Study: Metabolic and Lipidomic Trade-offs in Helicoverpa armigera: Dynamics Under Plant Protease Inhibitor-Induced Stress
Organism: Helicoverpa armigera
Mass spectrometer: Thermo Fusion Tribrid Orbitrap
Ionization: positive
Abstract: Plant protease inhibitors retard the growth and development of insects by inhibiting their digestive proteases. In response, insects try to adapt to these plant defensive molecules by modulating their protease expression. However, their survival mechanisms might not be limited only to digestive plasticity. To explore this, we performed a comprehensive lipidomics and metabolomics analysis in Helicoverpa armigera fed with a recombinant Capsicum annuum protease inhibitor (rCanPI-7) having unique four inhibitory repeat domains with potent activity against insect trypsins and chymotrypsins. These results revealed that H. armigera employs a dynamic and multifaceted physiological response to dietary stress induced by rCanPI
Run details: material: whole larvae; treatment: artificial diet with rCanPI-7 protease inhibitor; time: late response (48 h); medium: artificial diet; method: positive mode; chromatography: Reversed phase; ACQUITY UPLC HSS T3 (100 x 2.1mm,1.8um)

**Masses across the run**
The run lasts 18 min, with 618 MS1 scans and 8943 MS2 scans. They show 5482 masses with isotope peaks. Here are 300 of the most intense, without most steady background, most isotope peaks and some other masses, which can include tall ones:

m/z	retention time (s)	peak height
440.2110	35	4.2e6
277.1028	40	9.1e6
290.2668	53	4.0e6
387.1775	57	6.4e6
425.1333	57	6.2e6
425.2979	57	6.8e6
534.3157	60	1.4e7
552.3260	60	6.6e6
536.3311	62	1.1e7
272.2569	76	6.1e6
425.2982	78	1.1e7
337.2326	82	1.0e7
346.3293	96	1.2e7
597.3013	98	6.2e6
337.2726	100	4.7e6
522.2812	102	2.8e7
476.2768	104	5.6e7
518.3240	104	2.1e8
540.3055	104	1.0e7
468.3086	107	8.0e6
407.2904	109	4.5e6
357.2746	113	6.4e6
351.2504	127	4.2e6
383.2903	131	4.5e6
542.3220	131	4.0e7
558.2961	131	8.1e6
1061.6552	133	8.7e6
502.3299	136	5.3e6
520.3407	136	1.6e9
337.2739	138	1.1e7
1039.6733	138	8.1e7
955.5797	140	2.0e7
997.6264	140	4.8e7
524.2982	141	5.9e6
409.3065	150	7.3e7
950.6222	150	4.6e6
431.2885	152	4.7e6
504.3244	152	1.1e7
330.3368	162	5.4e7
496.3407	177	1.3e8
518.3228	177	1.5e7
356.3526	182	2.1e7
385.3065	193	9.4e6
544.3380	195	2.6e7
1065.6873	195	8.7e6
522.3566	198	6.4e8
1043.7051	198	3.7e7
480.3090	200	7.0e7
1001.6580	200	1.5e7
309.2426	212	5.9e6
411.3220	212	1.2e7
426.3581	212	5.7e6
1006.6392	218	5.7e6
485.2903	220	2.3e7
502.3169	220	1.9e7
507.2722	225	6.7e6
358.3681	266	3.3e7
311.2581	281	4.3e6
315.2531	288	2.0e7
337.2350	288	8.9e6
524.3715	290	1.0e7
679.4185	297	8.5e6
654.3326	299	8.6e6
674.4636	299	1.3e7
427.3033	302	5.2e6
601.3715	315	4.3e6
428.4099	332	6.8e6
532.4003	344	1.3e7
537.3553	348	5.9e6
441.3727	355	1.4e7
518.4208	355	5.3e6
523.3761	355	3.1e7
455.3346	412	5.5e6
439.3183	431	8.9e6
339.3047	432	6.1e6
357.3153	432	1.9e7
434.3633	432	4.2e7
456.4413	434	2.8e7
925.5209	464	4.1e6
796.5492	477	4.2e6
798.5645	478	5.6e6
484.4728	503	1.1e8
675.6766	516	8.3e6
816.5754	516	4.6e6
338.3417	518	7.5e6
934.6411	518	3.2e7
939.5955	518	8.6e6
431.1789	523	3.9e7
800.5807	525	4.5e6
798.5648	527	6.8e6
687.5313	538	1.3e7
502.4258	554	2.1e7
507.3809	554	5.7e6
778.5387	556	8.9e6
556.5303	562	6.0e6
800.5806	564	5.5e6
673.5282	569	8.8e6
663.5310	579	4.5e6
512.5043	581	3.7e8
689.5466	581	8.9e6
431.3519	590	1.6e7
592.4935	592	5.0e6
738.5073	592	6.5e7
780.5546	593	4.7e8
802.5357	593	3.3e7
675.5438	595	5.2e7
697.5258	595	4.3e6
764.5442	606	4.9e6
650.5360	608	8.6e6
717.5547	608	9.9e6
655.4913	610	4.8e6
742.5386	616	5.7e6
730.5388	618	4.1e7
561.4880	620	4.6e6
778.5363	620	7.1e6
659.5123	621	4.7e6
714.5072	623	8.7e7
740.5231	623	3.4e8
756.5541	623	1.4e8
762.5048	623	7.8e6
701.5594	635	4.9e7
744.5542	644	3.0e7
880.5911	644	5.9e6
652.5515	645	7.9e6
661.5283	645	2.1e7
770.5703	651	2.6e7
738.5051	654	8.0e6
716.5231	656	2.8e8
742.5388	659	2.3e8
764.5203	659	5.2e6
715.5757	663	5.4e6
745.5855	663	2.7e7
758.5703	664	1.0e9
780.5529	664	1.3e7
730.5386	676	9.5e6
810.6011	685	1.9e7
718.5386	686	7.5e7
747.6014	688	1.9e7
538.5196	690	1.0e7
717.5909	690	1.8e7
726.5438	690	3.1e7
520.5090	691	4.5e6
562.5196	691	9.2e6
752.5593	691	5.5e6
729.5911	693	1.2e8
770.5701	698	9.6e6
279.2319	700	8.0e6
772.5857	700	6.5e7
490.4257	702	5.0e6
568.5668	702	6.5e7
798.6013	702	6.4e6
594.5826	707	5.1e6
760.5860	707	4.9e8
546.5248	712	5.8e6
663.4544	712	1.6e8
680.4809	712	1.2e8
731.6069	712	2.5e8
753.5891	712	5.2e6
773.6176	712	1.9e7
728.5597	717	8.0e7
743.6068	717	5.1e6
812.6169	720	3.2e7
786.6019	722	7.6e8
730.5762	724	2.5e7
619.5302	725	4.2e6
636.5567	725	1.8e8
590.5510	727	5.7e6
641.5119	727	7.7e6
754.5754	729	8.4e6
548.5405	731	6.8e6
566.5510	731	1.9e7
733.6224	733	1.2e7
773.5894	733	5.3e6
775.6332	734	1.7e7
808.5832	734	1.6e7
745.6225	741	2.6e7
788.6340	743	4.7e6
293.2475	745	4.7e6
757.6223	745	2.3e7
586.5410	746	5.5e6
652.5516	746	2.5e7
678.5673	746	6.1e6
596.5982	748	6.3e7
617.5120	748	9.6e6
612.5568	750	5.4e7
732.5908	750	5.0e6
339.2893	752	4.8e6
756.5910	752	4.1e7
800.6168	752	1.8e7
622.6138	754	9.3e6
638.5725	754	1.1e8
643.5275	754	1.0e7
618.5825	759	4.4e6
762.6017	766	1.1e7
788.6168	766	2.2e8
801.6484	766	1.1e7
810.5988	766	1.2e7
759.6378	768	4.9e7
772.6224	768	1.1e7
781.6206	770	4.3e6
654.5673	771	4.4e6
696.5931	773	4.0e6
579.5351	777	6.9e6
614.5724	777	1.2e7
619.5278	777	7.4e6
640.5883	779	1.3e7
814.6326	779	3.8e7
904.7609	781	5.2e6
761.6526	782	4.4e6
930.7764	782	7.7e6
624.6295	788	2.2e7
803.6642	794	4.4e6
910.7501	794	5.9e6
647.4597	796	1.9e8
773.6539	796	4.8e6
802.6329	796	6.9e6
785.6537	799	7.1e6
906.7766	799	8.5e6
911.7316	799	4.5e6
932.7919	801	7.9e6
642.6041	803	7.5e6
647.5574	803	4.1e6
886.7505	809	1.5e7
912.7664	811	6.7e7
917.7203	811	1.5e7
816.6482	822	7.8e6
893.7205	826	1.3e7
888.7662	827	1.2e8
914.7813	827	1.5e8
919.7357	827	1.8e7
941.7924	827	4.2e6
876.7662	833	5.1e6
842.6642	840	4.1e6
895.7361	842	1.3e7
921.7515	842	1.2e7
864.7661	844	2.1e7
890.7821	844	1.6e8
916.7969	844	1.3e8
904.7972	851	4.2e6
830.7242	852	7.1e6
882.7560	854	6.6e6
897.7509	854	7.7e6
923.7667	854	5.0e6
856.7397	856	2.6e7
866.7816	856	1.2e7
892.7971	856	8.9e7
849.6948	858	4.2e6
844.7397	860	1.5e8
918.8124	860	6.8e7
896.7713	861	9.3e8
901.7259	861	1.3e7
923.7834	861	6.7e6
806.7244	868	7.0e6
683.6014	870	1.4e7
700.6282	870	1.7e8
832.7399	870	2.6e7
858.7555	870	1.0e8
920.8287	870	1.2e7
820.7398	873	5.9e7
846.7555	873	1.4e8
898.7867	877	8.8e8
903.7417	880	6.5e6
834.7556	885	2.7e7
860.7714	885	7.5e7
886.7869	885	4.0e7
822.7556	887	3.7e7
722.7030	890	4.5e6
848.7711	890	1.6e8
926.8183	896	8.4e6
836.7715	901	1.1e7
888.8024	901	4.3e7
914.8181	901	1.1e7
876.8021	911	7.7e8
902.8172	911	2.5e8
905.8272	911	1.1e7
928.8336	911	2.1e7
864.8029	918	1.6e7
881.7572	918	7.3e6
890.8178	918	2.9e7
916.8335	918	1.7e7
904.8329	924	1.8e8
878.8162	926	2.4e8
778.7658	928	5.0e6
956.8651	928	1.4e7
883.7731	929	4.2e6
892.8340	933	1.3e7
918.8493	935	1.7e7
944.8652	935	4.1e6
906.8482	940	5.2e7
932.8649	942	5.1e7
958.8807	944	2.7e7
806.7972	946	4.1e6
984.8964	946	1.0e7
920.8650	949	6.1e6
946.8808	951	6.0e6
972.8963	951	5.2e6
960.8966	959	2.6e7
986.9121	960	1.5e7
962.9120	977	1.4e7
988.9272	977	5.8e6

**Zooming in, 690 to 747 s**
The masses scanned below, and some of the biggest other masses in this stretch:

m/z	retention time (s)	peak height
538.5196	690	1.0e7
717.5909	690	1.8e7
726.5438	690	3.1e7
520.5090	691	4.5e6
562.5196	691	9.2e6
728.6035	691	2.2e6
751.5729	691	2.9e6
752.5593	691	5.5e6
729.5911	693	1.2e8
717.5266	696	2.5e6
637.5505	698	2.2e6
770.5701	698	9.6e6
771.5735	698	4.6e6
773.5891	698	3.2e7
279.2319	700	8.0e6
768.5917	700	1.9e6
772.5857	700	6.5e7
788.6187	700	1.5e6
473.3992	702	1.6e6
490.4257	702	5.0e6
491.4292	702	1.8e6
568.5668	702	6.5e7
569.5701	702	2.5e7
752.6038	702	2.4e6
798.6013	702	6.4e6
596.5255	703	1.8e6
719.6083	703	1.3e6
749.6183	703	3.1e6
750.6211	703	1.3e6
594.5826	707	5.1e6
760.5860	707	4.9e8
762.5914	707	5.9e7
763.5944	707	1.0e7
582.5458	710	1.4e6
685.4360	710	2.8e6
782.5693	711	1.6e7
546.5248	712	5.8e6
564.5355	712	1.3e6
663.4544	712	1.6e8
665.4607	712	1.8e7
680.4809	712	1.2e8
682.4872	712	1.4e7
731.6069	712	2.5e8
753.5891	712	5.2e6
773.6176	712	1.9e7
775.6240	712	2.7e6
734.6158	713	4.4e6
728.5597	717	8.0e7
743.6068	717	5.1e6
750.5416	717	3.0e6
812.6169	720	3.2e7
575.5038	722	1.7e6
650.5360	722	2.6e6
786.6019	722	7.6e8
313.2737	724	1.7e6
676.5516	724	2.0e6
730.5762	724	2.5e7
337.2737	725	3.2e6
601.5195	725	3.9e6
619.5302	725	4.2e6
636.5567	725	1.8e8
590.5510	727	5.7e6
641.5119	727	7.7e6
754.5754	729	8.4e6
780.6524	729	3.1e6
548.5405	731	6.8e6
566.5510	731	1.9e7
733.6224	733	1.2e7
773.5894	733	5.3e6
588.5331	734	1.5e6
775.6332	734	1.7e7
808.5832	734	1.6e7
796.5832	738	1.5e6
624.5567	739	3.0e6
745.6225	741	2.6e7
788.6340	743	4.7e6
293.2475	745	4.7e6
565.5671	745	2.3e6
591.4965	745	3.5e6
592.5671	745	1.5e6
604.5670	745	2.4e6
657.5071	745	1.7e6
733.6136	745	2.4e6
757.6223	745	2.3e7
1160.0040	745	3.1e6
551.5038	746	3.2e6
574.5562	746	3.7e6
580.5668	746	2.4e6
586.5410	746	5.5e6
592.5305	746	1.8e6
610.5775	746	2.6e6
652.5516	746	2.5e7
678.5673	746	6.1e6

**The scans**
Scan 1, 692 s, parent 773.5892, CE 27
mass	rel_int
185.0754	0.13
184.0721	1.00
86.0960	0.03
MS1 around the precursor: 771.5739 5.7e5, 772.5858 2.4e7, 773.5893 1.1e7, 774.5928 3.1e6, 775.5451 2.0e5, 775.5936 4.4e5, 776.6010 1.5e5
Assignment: Tentative composition C43H83NO8P+.

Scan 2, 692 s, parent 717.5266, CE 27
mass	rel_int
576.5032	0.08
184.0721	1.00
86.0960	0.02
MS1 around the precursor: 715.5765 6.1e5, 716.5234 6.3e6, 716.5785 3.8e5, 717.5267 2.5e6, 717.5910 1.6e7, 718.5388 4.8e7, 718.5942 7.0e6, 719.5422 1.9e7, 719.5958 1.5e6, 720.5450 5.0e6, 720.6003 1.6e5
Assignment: Ion formula C39H75NO8P+; adduct and structure open. Class: Glycerophospholipids. The selected precursor is its M+1 isotope peak. The spectrum may be mixed.

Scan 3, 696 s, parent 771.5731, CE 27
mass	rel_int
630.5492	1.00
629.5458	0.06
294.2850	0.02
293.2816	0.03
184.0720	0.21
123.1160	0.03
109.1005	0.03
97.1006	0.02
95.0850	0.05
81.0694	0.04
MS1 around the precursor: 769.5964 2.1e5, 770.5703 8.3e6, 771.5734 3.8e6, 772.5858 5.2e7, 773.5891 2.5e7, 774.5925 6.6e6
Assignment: Ion formula C43H81NO8P+; adduct and structure open. The selected precursor is its M+1 isotope peak.

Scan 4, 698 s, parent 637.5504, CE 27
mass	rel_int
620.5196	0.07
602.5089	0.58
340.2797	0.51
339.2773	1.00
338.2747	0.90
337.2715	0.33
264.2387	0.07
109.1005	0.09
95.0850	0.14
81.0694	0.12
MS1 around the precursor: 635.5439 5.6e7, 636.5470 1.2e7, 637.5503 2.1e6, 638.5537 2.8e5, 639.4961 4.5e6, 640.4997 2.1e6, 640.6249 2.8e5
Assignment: Neutral losses: H2O + NH3 to 602.5089. Low-mass fragments fit 109.1005 C8H13+, 95.0850 C7H11+, 81.0694 C6H9+.

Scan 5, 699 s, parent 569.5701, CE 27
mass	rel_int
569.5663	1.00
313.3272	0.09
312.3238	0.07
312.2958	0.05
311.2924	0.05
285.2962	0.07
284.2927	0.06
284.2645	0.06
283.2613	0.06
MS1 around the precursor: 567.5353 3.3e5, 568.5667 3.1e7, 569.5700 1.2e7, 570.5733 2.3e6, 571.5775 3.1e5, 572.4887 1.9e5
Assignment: Ion formula C36H74NO3+; adduct and structure open. The selected precursor is its M+1 isotope peak.

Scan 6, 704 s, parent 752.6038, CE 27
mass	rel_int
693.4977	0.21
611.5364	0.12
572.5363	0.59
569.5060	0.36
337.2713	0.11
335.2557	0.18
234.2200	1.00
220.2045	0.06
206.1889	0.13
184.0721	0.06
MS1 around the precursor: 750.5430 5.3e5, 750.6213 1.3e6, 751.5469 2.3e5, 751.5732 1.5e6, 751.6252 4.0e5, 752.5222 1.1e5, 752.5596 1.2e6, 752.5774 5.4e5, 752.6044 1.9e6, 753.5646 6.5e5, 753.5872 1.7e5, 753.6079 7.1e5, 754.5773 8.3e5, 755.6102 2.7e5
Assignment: Likely the lipid HexCer 38:3;O2 (C44H81NO8, [M+H]+).
Peaks:
  m/z 611.5364 C41H71O3+
  m/z 572.5363 C38H70NO2+
  m/z 337.2713 C21H37O3+
  m/z 335.2557 C21H35O3+
  m/z 234.2200 C16H28N+
  m/z 220.2045 C15H26N+
  m/z 206.1889 C14H24N+

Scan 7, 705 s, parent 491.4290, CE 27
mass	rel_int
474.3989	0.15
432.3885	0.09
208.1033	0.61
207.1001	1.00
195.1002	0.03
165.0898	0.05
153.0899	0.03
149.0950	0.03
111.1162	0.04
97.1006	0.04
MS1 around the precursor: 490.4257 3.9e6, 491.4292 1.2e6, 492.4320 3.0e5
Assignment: alpha-TOCHOPHERYL ACETATE, CC(=O)Oc1c(C)c(C)c2c(c1C)CCC(C)(CCCC(C)CCCC(C)CCCC(C)C)O2 or a close isomer (C31H52O3, [M+NH4]+). Class: Prenol lipids. The selected precursor is its M+1 isotope peak.

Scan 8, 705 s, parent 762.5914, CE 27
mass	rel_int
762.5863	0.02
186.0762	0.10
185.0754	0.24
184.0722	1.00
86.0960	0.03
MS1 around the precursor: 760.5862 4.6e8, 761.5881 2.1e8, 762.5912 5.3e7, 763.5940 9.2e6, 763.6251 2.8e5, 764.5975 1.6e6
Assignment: Likely the lipid PC 34:1 (C42H82NO8P, [M+H]+). The selected precursor is its M+2 isotope peak.

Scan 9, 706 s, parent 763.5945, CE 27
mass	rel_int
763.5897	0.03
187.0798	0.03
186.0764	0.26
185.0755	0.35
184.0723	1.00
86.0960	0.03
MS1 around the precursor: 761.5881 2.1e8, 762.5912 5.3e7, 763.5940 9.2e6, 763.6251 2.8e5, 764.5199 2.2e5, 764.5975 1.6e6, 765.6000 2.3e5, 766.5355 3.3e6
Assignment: Tentative composition C41H84N2O8P+.
Peaks:
  m/z 763.5897 C41H84N2O8P+ (precursor)
  m/z 184.0723 C5H15NO4P+

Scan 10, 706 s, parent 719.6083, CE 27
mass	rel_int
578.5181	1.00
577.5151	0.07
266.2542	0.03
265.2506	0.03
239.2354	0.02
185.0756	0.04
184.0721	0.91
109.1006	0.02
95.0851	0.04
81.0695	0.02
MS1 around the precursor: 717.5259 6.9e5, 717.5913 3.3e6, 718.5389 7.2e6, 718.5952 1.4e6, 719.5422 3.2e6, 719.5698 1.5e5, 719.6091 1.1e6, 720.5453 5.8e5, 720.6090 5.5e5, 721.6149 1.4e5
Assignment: Ion formula C40H84N2O6P+; adduct and structure open. The spectrum may be mixed.

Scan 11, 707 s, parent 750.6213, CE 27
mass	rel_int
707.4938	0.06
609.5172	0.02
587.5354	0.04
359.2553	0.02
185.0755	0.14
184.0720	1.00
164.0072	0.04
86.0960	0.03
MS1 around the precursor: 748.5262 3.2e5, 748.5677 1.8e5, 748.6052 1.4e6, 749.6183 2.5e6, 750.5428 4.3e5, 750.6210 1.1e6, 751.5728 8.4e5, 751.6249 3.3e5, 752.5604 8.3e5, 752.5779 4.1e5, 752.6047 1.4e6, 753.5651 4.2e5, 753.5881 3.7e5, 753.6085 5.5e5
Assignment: Likely the lipid SM 36:0;O3 (C41H85N2O7P, [M+H]+). The selected precursor is its M+1 isotope peak.

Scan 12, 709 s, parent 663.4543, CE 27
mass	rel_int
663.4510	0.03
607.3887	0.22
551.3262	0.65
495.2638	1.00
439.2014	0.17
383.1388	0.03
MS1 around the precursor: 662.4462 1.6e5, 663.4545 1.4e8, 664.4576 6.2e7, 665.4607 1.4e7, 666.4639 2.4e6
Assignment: C42H63O4P, seen as [M+H]+. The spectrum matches Tris(2,4-di-tert-butylphenyl)phosphate, CC(C)(C)c1ccc(OP(=O)(Oc2ccc(C(C)(C)C)cc2C(C)(C)C)Oc2ccc(C(C)(C)C)cc2C(C)(C)C)c(C(C)(C)C)c1 (MSI level 2). Class: Organic acids and derivatives > Organic phosphoric acids and derivatives.
Peaks:
  m/z 663.4510 C42H64O4P+ (precursor)
  m/z 607.3887 C38H56O4P+ (C4H8 lost)
  m/z 551.3262 C34H48O4P+
  m/z 495.2638 C30H40O4P+
  m/z 439.2014 C26H32O4P+
  m/z 383.1388 C22H24O4P+

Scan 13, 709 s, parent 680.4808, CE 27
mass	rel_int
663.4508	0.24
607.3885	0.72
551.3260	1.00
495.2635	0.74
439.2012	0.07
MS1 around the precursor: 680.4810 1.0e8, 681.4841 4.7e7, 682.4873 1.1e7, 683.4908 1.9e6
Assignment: Elutes with scan 12, and the two masses fit one molecule, C42H63O4P, as [M+H]+ there and [M+NH4]+ here. Likely Tris(2,4-di-tert-butylphenyl)phosphate, CC(C)(C)c1ccc(OP(=O)(Oc2ccc(C(C)(C)C)cc2C(C)(C)C)Oc2ccc(C(C)(C)C)cc2C(C)(C)C)c(C(C)(C)C)c1 or a close isomer (C42H63O4P, [M+NH4]+). Class: Organic phosphoric acids and derivatives.
Peaks:
  m/z 663.4508 C42H64O4P+ (NH3 lost)
  m/z 607.3885 C38H56O4P+ (C4H11N lost)
  m/z 551.3260 C34H48O4P+
  m/z 495.2635 C30H40O4P+
  m/z 439.2012 C26H32O4P+
Possible structures for C42H63O4P [M+NH4]+ (probability):
  Tris(2,4-di-tert-butylphenyl)phosphate, CC(C)(C)c1ccc(OP(=O)(Oc2ccc(C(C)(C)C)cc2C(C)(C)C)Oc2ccc(C(C)(C)C)cc2C(C)(C)C)c(C(C)(C)C)c1, p=0.35
  tris(3,5-ditert-butylphenyl) phosphate, CC(C)(C)c1cc(OP(=O)(Oc2cc(C(C)(C)C)cc(C(C)(C)C)c2)Oc2cc(C(C)(C)C)cc(C(C)(C)C)c2)cc(C(C)(C)C)c1, p=0.04
  not listed, p=0.61

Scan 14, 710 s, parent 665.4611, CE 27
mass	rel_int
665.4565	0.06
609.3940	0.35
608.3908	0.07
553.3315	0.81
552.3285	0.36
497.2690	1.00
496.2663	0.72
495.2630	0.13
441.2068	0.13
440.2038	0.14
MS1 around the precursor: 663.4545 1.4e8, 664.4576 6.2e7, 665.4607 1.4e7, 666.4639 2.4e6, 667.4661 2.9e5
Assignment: Tentative composition C42H64O4P+. The selected precursor is its M+2 isotope peak.

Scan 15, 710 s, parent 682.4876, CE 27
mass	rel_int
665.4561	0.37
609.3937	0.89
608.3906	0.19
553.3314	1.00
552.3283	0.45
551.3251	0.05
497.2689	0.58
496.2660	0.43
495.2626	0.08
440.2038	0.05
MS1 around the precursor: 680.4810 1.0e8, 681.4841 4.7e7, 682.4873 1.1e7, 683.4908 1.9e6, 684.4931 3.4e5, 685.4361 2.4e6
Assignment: Tentative composition C42H67NO4P+. The selected precursor is its M+2 isotope peak.

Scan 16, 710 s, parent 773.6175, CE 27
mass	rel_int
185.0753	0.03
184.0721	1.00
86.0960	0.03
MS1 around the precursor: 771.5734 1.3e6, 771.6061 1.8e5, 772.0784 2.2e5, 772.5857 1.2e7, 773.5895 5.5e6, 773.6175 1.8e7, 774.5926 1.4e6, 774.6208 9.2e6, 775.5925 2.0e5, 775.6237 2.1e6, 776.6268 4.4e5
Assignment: Likely the lipid SM 38:2;O3 (C43H85N2O7P, [M+H]+).
Peaks:
  m/z 184.0721 C5H15NO4P+

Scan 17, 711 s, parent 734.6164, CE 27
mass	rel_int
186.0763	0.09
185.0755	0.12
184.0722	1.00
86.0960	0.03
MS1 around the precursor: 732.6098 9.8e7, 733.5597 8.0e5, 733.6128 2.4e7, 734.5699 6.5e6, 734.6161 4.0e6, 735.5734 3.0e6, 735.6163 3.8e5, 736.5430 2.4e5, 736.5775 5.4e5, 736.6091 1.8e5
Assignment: A weak lead: SM 35:1;O2, C40H81N2O6P, [M+NH4]+. Another ion of the same compound would help confirm this. The spectrum may be mixed.
Peaks:
  m/z 184.0722 C5H15NO4P+

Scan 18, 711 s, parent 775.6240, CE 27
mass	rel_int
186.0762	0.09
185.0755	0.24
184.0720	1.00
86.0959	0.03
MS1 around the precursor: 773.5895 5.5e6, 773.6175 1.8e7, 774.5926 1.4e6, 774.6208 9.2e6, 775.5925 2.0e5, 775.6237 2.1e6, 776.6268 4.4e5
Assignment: Likely the lipid SM 38:2;O3 (C43H85N2O7P, [M+H]+). The selected precursor is its M+2 isotope peak.

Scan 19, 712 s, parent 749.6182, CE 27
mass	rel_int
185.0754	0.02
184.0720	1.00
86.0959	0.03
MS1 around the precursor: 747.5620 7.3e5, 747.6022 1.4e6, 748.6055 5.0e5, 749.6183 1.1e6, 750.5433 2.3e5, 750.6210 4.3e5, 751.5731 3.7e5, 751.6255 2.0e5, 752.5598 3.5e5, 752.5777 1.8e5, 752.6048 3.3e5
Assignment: Likely the lipid SM 36:0;O3 (C41H85N2O7P, [M+H]+).
Peaks:
  m/z 184.0720 C5H15NO4P+

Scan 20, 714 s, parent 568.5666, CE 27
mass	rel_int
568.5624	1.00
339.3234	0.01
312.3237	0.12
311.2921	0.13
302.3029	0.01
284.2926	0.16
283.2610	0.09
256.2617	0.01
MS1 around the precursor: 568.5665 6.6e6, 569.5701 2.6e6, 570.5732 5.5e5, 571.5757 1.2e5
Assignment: Ion formula C36H74NO3+; adduct and structure open. Class: Fatty Acyls.
Peaks:
  m/z 568.5624 C36H74NO3+ (precursor)
  m/z 339.3234 C22H43O2+
  m/z 312.3237 C20H42NO+
  m/z 311.2921 C20H39O2+
  m/z 284.2926 C18H38NO+
  m/z 283.2610 C18H35O2+
  m/z 256.2617 C16H34NO+

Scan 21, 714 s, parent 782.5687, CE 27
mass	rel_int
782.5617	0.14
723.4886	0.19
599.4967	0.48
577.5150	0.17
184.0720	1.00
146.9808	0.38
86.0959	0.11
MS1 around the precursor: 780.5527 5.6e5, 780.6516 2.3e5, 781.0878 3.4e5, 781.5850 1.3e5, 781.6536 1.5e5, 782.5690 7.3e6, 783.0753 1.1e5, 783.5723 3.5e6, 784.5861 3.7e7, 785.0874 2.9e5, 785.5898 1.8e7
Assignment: Ion formula C42H82NNaO8P+; adduct and structure open. Class: Glycerophospholipids.
Peaks:
  m/z 782.5617 C42H82NNaO8P+ (precursor)
  m/z 723.4886 C39H73NaO8P+ (C3H9N lost)
  m/z 599.4967 C37H68NaO4+
  m/z 146.9808 C2H5NaO4P+
  m/z 86.0959 C5H12N+

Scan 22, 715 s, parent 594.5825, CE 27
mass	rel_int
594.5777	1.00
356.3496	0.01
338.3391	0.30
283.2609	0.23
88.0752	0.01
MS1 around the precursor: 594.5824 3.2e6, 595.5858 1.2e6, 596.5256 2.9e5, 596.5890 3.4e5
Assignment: Ion formula C38H76NO3+; adduct and structure open.
Peaks:
  m/z 594.5777 C38H76NO3+ (precursor)
  m/z 356.3496 C22H46NO2+
  m/z 338.3391 C22H44NO+
  m/z 283.2609 C18H35O2+

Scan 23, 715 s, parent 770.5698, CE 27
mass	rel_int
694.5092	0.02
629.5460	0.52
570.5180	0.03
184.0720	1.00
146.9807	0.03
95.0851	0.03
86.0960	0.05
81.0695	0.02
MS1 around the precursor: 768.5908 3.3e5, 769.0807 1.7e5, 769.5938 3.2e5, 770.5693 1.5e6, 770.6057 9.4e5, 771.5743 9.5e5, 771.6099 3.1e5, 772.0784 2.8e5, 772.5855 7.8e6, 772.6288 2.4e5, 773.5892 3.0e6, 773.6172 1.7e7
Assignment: Ion formula C43H81NO8P+; adduct and structure open. Class: Glycerophospholipids.
Peaks:
  m/z 629.5460 C41H73O4+
  m/z 184.0720 C5H15NO4P+
  m/z 86.0960 C5H12N+

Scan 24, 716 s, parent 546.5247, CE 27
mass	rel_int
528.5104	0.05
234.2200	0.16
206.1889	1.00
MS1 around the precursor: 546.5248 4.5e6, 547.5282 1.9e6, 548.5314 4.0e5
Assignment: Ion formula C36H68NO2+; adduct and structure open. Class: Fatty Acyls.
Peaks:
  m/z 528.5104 C36H66NO+ (H2O lost)
  m/z 234.2200 C16H28N+
  m/z 206.1889 C14H24N+

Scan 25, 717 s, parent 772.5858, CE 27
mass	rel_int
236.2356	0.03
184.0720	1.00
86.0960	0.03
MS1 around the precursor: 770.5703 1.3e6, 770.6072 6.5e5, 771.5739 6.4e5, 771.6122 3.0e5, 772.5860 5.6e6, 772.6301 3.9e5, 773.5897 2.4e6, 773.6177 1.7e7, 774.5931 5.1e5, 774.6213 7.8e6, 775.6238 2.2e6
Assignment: Ion formula C43H83NO8P+; adduct and structure open. Class: Glycerophospholipids.
Peaks:
  m/z 184.0720 C5H15NO4P+

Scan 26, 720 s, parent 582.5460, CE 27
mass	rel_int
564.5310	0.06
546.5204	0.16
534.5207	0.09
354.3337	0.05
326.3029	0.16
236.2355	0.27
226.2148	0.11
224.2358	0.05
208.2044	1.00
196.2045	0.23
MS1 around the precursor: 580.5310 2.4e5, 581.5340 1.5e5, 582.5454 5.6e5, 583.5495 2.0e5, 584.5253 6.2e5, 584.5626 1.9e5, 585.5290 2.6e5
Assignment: Ion formula C36H72NO4+; adduct and structure open.
Peaks:
  m/z 564.5310 C36H70NO3+ (H2O lost)
  m/z 546.5204 C36H68NO2+ (2 H2O lost)
  m/z 534.5207 C35H68NO2+ (CH4O2 lost)
  m/z 354.3337 C22H44NO2+
  m/z 326.3029 C20H40NO2+
  m/z 236.2355 C16H30N+
  m/z 226.2148 C14H28NO+
  m/z 224.2358 C15H30N+
  m/z 208.2044 C14H26N+
  m/z 196.2045 C13H26N+

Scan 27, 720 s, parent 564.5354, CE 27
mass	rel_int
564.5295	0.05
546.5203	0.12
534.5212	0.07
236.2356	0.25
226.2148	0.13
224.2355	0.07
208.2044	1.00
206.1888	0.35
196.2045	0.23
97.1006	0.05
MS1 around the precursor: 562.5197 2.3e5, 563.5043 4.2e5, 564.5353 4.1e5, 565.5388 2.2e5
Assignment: Likely the lipid Cer 36:2;O2 (C36H69NO3, [M+H]+).
Peaks:
  m/z 564.5295 C36H70NO3+ (precursor)
  m/z 546.5203 C36H68NO2+ (H2O lost)
  m/z 534.5212 C35H68NO2+ (CH2O lost)
  m/z 236.2356 C16H30N+
  m/z 226.2148 C14H28NO+
  m/z 224.2355 C15H30N+
  m/z 208.2044 C14H26N+
  m/z 206.1888 C14H24N+
  m/z 196.2045 C13H26N+
  m/z 97.1006 C7H13+

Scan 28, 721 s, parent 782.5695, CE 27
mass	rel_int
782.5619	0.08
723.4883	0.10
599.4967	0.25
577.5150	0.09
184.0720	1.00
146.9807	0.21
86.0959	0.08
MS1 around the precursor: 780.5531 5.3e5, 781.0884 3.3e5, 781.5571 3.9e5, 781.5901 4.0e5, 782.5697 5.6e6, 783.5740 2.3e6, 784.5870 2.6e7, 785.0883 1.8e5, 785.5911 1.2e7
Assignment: C42H82NO8P, seen as [M+Na]+: PC 34:1. Compound class: phosphatidylcholine.
Peaks:
  m/z 782.5619 C42H82NNaO8P+ (precursor)
  m/z 146.9807 C2H5NaO4P+
  m/z 86.0959 C5H12N+

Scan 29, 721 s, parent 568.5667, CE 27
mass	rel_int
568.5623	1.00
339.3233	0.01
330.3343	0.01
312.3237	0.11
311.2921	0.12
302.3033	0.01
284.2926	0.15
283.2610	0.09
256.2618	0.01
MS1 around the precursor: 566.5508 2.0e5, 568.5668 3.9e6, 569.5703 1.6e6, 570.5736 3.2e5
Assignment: Ion formula C36H74NO3+; adduct and structure open. Class: Fatty Acyls.
Peaks:
  m/z 568.5623 C36H74NO3+ (precursor)
  m/z 312.3237 C20H42NO+
  m/z 311.2921 C20H39O2+
  m/z 284.2926 C18H38NO+
  m/z 283.2610 C18H35O2+
  m/z 256.2618 C16H34NO+

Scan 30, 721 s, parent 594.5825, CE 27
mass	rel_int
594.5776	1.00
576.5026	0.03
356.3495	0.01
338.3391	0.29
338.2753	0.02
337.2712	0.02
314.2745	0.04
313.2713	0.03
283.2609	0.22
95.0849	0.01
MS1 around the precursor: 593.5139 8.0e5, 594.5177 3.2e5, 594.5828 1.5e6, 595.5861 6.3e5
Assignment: Ion formula C38H76NO3+; adduct and structure open.
Peaks:
  m/z 594.5776 C38H76NO3+ (precursor)
  m/z 356.3495 C22H46NO2+
  m/z 338.3391 C22H44NO+
  m/z 313.2713 C19H37O3+
  m/z 283.2609 C18H35O2+

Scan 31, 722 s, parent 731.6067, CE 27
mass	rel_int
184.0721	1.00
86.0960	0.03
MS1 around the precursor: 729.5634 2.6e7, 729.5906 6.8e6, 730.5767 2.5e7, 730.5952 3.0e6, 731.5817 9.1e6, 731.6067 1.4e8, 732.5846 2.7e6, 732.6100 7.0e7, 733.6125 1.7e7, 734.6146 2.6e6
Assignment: Ion formula C41H84N2O6P+; adduct and structure open. Class: Sphingolipids.
Peaks:
  m/z 184.0721 C5H15NO4P+

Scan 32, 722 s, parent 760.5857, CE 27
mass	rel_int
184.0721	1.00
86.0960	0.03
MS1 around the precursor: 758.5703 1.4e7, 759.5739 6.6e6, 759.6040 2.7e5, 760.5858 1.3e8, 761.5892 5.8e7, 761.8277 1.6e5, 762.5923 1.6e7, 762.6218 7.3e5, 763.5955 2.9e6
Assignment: Ion C42H83NO8P+, likely [M+H]+ of C42H82NO8P; structure open. Class: Glycerophospholipids.
Peaks:
  m/z 184.0721 C5H15NO4P+

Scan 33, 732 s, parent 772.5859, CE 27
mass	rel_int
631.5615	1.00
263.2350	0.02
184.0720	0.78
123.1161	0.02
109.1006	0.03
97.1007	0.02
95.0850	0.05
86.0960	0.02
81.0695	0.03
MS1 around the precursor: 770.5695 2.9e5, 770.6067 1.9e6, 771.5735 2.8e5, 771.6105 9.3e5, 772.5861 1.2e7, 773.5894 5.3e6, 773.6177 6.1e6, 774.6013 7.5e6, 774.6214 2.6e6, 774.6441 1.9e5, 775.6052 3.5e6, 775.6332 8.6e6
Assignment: Ion formula C43H83NO8P+; adduct and structure open. Class: Glycerophospholipids.
Peaks:
  m/z 631.5615 C41H75O4+
  m/z 184.0720 C5H15NO4P+
  m/z 95.0850 C7H11+

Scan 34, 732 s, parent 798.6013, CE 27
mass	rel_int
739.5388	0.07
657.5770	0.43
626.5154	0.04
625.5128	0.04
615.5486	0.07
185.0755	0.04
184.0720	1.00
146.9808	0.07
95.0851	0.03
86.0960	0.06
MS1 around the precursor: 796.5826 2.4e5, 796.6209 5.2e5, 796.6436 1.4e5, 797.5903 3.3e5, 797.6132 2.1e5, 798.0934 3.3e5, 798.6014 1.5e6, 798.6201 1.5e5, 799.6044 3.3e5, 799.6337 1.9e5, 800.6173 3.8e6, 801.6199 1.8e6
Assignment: Ion formula C45H85NO8P+; adduct and structure open. Class: Glycerophospholipids.
Peaks:
  m/z 657.5770 C43H77O4+
  m/z 625.5128 C34H74O7P+
  m/z 615.5486 C44H71O+
  m/z 184.0720 C5H15NO4P+
  m/z 86.0960 C5H12N+

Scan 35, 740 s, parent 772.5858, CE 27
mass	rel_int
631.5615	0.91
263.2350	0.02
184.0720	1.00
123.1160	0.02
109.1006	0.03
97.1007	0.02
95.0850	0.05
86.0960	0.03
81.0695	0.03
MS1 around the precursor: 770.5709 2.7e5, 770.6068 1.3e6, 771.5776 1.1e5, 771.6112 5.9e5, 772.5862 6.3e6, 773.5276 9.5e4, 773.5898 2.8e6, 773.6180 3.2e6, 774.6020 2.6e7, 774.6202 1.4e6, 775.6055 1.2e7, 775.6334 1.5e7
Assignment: Ion formula C43H83NO8P+; adduct and structure open. Class: Glycerophospholipids.
Peaks:
  m/z 631.5615 C41H75O4+
  m/z 184.0720 C5H15NO4P+
  m/z 95.0850 C7H11+

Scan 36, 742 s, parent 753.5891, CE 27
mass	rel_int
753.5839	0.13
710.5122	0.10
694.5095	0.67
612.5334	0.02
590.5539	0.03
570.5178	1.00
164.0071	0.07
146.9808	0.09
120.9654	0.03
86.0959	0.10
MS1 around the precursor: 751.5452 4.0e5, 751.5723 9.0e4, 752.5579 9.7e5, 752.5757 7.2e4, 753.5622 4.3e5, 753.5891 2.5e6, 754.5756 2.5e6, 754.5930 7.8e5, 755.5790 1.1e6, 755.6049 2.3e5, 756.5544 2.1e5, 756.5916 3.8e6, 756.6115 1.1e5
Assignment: [M+Na]+ of SM 36:1;O2, C41H83N2O6P.
Peaks:
  m/z 753.5839 C41H83N2NaO6P+ (precursor)
  m/z 694.5095 C38H74NNaO6P+ (C3H9N lost)
  m/z 570.5178 C36H69NNaO2+
  m/z 164.0071 C2H8NNaO4P+
  m/z 146.9808 C2H5NaO4P+
  m/z 86.0959 C5H12N+

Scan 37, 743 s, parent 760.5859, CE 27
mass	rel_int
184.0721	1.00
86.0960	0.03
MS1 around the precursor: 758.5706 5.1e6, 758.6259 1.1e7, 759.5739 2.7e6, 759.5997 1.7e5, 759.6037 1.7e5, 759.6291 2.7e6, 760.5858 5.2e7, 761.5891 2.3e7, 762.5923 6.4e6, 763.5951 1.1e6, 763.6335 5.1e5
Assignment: Ion C42H83NO8P+, likely [M+H]+ of C42H82NO8P; structure open. Class: Glycerophospholipids.
Peaks:
  m/z 184.0721 C5H15NO4P+

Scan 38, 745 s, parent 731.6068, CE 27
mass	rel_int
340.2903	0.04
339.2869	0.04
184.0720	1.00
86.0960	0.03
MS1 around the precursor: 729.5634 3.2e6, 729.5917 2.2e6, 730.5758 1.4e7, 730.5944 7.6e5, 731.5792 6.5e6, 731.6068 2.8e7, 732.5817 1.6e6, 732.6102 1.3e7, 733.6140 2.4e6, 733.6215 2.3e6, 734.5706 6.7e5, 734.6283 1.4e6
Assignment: Elutes with scan 36, and together they fit one molecule, C41H83N2O6P, as [M+Na]+ there and [M+H]+ here. Fragments are those of a sphingomyelin. Mass fits SM 36:1;O2, C41H83N2O6P, as [M+H]+.
Peaks:
  m/z 184.0720 C5H15NO4P+

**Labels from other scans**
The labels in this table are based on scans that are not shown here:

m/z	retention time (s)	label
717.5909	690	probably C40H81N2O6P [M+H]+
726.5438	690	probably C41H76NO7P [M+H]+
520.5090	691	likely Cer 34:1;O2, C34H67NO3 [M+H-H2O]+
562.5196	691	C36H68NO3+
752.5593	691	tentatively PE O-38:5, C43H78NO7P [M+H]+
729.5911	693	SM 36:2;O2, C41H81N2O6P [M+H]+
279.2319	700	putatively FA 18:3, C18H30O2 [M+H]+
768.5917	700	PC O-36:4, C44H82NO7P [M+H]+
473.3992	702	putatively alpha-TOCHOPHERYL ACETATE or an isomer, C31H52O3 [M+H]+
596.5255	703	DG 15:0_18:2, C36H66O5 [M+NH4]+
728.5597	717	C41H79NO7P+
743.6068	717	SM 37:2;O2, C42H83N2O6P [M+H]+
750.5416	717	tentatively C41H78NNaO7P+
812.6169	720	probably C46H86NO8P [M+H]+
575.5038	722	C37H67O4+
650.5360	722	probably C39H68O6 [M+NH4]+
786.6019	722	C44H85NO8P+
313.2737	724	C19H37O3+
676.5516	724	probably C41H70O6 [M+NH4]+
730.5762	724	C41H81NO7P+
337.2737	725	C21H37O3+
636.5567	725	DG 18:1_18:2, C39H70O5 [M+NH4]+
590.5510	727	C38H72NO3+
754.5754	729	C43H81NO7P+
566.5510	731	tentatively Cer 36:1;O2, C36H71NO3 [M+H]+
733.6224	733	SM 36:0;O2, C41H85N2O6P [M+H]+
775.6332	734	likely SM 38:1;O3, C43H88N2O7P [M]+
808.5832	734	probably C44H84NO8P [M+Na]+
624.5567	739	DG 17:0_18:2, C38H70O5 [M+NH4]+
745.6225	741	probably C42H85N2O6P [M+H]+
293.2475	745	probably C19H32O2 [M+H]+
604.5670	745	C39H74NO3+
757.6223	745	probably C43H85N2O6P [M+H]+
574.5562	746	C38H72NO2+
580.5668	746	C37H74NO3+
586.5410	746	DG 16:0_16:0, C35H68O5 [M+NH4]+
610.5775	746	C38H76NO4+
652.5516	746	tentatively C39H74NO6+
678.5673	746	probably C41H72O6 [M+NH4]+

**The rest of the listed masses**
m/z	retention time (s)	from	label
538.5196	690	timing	probably [M+H]+ of the molecule that gives 520.5090 (likely Cer 34:1;O2)
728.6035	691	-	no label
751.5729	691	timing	probably [M+Na]+ of the molecule that gives 729.5911 (SM 36:2;O2)
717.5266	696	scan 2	perhaps an isotope peak of C39H75NO8P+
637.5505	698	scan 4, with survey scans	probably an isotope peak of 634.5411
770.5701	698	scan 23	C43H81NO8P+
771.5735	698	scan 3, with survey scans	probably an isotope peak of 770.5701
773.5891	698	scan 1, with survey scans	probably an isotope peak of 772.5857
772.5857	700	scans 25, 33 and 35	C43H83NO8P+
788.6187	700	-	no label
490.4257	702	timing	probably [M+NH4]+ of the molecule that gives 473.3992 (putatively alpha-TOCHOPHERYL ACETATE or an isomer)
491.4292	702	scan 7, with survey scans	probably an isotope peak of 490.4257
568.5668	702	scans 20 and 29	C36H74NO3+
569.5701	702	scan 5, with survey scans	probably an isotope peak of 568.5668
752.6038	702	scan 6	likely HexCer 38:3;O2, C44H81NO8 [M+H]+
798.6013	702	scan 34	C45H85NO8P+
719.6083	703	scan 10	probably C40H84N2O6P+ (the spectrum may be mixed)
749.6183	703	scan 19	likely SM 36:0;O3, C41H85N2O7P [M+H]+
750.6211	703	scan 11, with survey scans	probably an isotope peak of 749.6183
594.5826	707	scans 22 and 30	C38H76NO3+
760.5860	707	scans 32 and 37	probably C42H82NO8P [M+H]+
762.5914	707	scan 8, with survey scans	probably an isotope peak of 760.5860
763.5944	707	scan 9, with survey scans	probably an isotope peak of 760.5860, and not the ion that its scan alone suggests
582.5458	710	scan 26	C36H72NO4+
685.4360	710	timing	probably [M+Na]+ of the molecule that gives 663.4544 (putatively Tris(2,4-di-tert-butylphenyl)phosphate), usually a lab contaminant
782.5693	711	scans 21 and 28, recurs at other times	putatively PC 34:1, C42H82NO8P [M+Na]+ (perhaps background, or a peak's tail)
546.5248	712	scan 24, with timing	probably [M+H-H2O]+ of the molecule that gives 564.5355 (likely Cer 36:2;O2)
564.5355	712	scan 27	likely Cer 36:2;O2, C36H69NO3 [M+H]+
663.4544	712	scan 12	putatively Tris(2,4-di-tert-butylphenyl)phosphate, C42H63O4P [M+H]+, usually a lab contaminant
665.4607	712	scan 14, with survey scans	probably an isotope peak of 663.4544
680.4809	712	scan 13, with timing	probably [M+NH4]+ of the molecule that gives 663.4544 (putatively Tris(2,4-di-tert-butylphenyl)phosphate), usually a lab contaminant
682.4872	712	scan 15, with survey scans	probably an isotope peak of 680.4809
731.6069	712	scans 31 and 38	SM 36:1;O2, C41H83N2O6P [M+H]+
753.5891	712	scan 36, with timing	probably [M+Na]+ of the molecule that gives 731.6069 (SM 36:1;O2)
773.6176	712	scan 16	likely SM 38:2;O3, C43H85N2O7P [M+H]+
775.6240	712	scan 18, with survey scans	probably an isotope peak of 773.6176
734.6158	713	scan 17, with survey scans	probably an isotope peak of 731.6069, and not the ion that its scan alone suggests
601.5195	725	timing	probably [M+H-H2O]+ of the molecule that gives 636.5567 (DG 18:1_18:2)
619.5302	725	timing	probably [M+H]+ of the molecule that gives 636.5567 (DG 18:1_18:2)
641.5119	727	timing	probably [M+Na]+ of the molecule that gives 636.5567 (DG 18:1_18:2)
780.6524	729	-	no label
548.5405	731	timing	probably [M+H-H2O]+ of the molecule that gives 566.5510 (tentatively Cer 36:1;O2)
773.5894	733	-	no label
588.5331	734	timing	probably [M+Na]+ of the molecule that gives 566.5510 (tentatively Cer 36:1;O2)
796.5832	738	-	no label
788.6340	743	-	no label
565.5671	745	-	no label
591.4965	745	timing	probably [M+Na]+ of the molecule that gives 586.5410 (DG 16:0_16:0)
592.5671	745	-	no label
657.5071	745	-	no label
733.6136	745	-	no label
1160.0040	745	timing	probably [2M+Na]+ of the molecule that gives 586.5410 (DG 16:0_16:0)
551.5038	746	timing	probably [M+H-H2O]+ of the molecule that gives 586.5410 (DG 16:0_16:0)
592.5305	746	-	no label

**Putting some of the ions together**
- At 691 s, 2 masses probably come from one molecule, likely Cer 34:1;O2 (C34H67NO3): 520.5090 [M+H-H2O]+ and 538.5196 [M+H]+.
- At 693 s, 2 masses probably come from one molecule, SM 36:2;O2 (C41H81N2O6P): 729.5911 [M+H]+ and 751.5729 [M+Na]+.
- At 702 s, 2 masses probably come from one molecule, putatively alpha-TOCHOPHERYL ACETATE or an isomer (C31H52O3): 473.3992 [M+H]+ and 490.4257 [M+NH4]+.
- At 712 s, 2 masses probably come from one molecule, SM 36:1;O2 (C41H83N2O6P): 731.6069 [M+H]+ and 753.5891 [M+Na]+.
- At 712 s, 3 masses probably come from one molecule, putatively Tris(2,4-di-tert-butylphenyl)phosphate (C42H63O4P), usually a lab contaminant: 663.4544 [M+H]+, 685.4360 [M+Na]+ and 680.4809 [M+NH4]+.
- At 712 s, 2 masses probably come from one molecule, likely Cer 36:2;O2 (C36H69NO3): 564.5355 [M+H]+ and 546.5248 [M+H-H2O]+.
- At 725 s, 4 masses probably come from one molecule, DG 18:1_18:2 (C39H70O5): 636.5567 [M+NH4]+, 619.5302 [M+H]+, 641.5119 [M+Na]+ and 601.5195 [M+H-H2O]+.
- At 731 s, 3 masses probably come from one molecule, tentatively Cer 36:1;O2 (C36H71NO3): 566.5510 [M+H]+, 588.5331 [M+Na]+ and 548.5405 [M+H-H2O]+.
- At 746 s, 4 masses probably come from one molecule, DG 16:0_16:0 (C35H68O5): 586.5410 [M+NH4]+, 591.4965 [M+Na]+, 551.5038 [M+H-H2O]+ and 1160.0040 [2M+Na]+.